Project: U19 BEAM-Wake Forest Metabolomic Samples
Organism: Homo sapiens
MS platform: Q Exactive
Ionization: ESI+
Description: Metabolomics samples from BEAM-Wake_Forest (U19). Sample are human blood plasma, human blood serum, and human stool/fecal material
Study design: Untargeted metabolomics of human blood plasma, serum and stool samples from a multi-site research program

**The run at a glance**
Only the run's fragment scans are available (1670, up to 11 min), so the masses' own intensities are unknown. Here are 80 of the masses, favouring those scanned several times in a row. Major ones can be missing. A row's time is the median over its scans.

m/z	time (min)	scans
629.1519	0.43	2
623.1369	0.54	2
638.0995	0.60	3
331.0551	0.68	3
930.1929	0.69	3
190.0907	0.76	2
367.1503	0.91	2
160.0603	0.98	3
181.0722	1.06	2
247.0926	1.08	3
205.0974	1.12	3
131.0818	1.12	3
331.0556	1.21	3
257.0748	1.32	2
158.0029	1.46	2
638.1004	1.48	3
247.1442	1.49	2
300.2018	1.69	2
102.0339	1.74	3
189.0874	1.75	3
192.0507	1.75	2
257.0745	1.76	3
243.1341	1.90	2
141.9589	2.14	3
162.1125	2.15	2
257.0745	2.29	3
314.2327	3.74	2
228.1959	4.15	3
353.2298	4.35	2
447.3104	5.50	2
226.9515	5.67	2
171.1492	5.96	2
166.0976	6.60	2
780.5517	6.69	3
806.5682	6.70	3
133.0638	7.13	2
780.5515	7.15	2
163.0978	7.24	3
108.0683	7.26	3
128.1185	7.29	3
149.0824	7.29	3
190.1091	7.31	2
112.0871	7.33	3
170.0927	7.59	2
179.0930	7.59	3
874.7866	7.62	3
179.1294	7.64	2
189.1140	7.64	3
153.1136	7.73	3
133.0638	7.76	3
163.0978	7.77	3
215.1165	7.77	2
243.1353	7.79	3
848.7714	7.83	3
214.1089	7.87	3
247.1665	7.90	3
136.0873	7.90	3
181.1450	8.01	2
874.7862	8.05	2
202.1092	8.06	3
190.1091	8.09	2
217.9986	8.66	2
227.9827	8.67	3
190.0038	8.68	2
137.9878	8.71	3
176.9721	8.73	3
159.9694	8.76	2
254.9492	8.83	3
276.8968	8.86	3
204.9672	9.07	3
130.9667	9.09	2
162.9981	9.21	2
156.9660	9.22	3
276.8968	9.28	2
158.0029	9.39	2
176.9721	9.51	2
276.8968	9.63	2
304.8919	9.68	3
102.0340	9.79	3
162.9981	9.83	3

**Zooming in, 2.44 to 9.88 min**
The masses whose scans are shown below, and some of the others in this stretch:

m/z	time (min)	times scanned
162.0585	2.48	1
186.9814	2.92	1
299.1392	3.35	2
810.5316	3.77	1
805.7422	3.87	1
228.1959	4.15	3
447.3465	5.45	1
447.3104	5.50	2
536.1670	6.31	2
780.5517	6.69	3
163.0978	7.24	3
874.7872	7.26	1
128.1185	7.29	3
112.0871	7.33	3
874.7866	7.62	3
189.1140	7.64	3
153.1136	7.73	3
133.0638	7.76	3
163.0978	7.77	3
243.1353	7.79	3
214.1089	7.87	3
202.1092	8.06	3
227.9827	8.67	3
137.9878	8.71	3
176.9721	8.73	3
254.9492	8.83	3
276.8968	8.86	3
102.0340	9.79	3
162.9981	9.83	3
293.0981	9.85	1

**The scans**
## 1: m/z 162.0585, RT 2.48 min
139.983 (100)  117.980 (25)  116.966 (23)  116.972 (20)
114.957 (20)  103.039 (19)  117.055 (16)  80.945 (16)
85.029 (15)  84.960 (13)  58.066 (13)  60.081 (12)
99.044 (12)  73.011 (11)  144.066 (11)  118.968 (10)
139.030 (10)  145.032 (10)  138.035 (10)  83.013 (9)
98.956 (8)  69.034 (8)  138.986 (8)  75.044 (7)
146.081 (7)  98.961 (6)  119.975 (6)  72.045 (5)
Tentative composition C6H12NO2S+. The call may need more than this one scan. Some main peaks are unassigned, so the spectrum may be mixed.

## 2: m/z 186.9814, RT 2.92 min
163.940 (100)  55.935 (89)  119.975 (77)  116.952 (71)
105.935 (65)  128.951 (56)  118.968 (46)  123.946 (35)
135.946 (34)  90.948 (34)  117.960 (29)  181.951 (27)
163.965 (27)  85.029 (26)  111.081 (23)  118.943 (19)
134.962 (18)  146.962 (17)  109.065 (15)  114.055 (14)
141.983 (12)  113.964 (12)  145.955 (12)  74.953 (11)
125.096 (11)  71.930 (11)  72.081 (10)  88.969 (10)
Likely inorganic or metal-containing ion. Estimated probability 0.80.

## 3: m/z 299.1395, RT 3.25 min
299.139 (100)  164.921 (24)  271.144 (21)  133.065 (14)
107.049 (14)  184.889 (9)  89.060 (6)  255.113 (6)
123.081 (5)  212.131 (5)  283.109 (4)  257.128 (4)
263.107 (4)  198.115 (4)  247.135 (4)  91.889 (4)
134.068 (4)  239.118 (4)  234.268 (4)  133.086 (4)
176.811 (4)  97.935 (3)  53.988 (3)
Likely formula C17H18N2O3 ([M+H]+, ion C17H19N2O3+). A better scan would help confirm this. Estimated probability 0.73.
Peak assignments: 299.139 precursor; 283.109 C16H15N2O3+; 271.144 C16H19N2O2+; 257.128 C15H17N2O2+; 255.113 C15H15N2O2+; 239.118 C15H15N2O+; 212.131 C14H16N2+•; 198.115 C13H14N2+•; 133.065 C9H9O+; 123.081 C8H11O+; 107.049 C7H7O+

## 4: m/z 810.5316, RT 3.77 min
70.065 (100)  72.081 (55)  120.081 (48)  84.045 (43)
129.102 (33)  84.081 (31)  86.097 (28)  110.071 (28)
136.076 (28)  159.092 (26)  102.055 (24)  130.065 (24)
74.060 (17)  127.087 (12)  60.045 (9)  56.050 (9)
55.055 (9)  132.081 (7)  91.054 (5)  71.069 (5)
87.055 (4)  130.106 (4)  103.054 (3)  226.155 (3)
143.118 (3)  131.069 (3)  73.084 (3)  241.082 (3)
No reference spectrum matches. No formula scored well. Fragments with one fitting formula: 159.092 C10H11N2+, 136.076 C8H10NO+, 132.081 C9H10N+, 130.065 C9H8N+, 129.102 C6H13N2O+, 127.087 C6H11N2O+, 120.081 C8H10N+, 110.071 C5H8N3+, 102.055 C4H8NO2+, 91.054 C7H7+, 86.097 C5H12N+, 84.081 C5H10N+, 84.045 C4H6NO+, 74.060 C3H8NO+, 72.081 C4H10N+, 70.065 C4H8N+, 60.045 C2H6NO+, 56.050 C3H6N+, 55.055 C4H7+. Commonly read as 159.092 (tryptophan immonium), 136.076 (tyrosine immonium), 130.065 (indole methylene), though other structures fit.

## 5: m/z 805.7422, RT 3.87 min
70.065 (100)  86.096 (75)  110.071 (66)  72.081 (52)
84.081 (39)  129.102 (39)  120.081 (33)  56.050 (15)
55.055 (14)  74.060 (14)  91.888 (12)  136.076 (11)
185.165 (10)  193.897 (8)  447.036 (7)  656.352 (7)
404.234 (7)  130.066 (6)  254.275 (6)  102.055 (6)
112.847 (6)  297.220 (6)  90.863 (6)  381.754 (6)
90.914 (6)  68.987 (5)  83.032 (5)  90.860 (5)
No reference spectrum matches. No formula scored well. Fragments with one fitting formula: 136.076 C8H10NO+, 129.102 C6H13N2O+, 120.081 C8H10N+, 110.071 C5H8N3+, 102.055 C4H8NO2+, 86.096 C5H12N+, 84.081 C5H10N+, 74.060 C3H8NO+, 72.081 C4H10N+, 70.065 C4H8N+. Commonly read as 120.081 (phenylalanine immonium), 110.071 (histidine immonium), 86.096 (leucine or isoleucine immonium), though other structures fit.

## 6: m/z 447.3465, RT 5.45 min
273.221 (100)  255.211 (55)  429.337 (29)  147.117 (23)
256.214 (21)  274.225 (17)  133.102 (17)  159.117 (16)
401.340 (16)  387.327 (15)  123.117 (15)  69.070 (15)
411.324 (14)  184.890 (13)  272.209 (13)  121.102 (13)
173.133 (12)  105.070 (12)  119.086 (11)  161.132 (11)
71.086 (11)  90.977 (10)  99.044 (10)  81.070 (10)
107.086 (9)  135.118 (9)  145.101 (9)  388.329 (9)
The ion is C28H47O4+. Estimated probability 0.99.
Peak assignments: 429.337 C28H45O3+; 387.327 C26H43O2+; 273.221 C19H29O+; 255.211 C19H27+; 173.133 C13H17+; 161.132 C12H17+; 159.117 C12H15+; 147.117 C11H15+; 145.101 C11H13+; 135.118 C10H15+; 133.102 C10H13+; 123.117 C9H15+; 121.102 C9H13+; 119.086 C9H11+; 107.086 C8H11+; 105.070 C8H9+; 99.044 C5H7O2+; 81.070 C6H9+; 71.086 C5H11+; 69.070 C5H9+

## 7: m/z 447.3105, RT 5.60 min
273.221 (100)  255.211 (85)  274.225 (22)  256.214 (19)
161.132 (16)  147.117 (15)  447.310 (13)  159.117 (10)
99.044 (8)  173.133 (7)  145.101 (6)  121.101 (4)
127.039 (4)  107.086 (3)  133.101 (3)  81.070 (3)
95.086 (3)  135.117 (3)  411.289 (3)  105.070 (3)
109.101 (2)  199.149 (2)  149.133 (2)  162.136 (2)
The ion is C27H43O5+. Estimated probability 1.00. Likely class: Steroids and steroid derivatives.
Peak assignments: 447.310 precursor; 273.221 C19H29O+; 255.211 C19H27+; 173.133 C13H17+; 161.132 C12H17+; 159.117 C12H15+; 147.117 C11H15+; 145.101 C11H13+; 121.101 C9H13+; 99.044 C5H7O2+

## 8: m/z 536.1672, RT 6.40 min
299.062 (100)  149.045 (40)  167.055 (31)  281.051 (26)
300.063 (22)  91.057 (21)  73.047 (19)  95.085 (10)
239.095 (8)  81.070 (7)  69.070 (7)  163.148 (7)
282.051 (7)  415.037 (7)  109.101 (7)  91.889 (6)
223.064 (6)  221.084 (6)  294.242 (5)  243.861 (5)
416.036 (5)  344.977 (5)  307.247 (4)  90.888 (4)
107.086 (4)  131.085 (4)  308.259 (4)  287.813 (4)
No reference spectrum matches. No formula scored well. Fragments with one fitting formula: 163.148 C12H19+, 109.101 C8H13+, 95.085 C7H11+, 81.070 C6H9+, 69.070 C5H9+.

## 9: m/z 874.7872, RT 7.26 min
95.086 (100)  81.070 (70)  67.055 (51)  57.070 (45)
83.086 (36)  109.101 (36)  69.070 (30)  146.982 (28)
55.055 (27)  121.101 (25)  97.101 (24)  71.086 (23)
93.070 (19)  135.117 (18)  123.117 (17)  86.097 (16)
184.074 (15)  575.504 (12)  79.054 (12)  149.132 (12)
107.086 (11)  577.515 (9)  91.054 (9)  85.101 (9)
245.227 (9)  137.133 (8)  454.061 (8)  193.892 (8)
Tentative composition C55H104NO6+.
Peak assignments: 575.504 C37H67O4+; 245.227 C18H29+; 149.132 C11H17+; 137.133 C10H17+; 135.117 C10H15+; 123.117 C9H15+; 121.101 C9H13+; 109.101 C8H13+; 107.086 C8H11+; 97.101 C7H13+; 95.086 C7H11+; 93.070 C7H9+; 91.054 C7H7+; 85.101 C6H13+; 83.086 C6H11+; 81.070 C6H9+; 79.054 C6H7+; 71.086 C5H11+; 69.070 C5H9+; 67.055 C5H7+; 57.070 C4H9+; 55.055 C4H7+

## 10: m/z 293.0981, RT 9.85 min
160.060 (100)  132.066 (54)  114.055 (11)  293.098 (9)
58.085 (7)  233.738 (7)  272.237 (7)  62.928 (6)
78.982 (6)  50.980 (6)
[M+H]+ of C10H16N2O8; probably EDTA, O=C(O)CN(CCN(CC(=O)O)CC(=O)O)CC(=O)O or a near isomer. Estimated probability 0.83. Likely class: Carboxylic acids and derivatives.
Structure candidates for C10H16N2O8 [M+H]+, most likely first: EDTA, O=C(O)CN(CCN(CC(=O)O)CC(=O)O)CC(=O)O: 0.46; not listed: 0.54
Peak assignments: 293.098 precursor; 160.060 C6H10NO4+; 132.066 C5H10NO3+; 114.055 C5H8NO2+

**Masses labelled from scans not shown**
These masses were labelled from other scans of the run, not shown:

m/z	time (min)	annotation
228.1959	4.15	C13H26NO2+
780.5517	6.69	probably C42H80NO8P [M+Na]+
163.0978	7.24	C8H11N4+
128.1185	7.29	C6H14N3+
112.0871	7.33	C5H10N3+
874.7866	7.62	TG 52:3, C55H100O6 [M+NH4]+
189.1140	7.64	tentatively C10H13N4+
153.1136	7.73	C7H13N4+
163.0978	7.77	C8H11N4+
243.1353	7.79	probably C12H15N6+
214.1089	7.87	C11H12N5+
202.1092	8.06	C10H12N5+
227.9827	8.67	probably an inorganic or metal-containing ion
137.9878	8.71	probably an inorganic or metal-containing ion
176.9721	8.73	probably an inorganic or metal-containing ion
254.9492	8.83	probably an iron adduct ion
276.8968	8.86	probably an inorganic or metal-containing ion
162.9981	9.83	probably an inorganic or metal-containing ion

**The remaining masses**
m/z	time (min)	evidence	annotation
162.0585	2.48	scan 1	tentatively C6H12NO2S+ (the spectrum may be mixed)
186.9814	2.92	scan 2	probably an inorganic or metal-containing ion
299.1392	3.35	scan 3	probably C17H18N2O3 [M+H]+
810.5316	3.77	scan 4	unknown
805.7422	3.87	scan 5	unknown
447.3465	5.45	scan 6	C28H47O4+
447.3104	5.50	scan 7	C27H43O5+
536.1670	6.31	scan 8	unknown
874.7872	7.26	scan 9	tentatively C55H104NO6+
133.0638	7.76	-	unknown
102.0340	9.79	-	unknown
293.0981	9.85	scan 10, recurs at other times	likely EDTA or an isomer, C10H16N2O8 [M+H]+, usually a lab contaminant (perhaps background, or a peak's tail)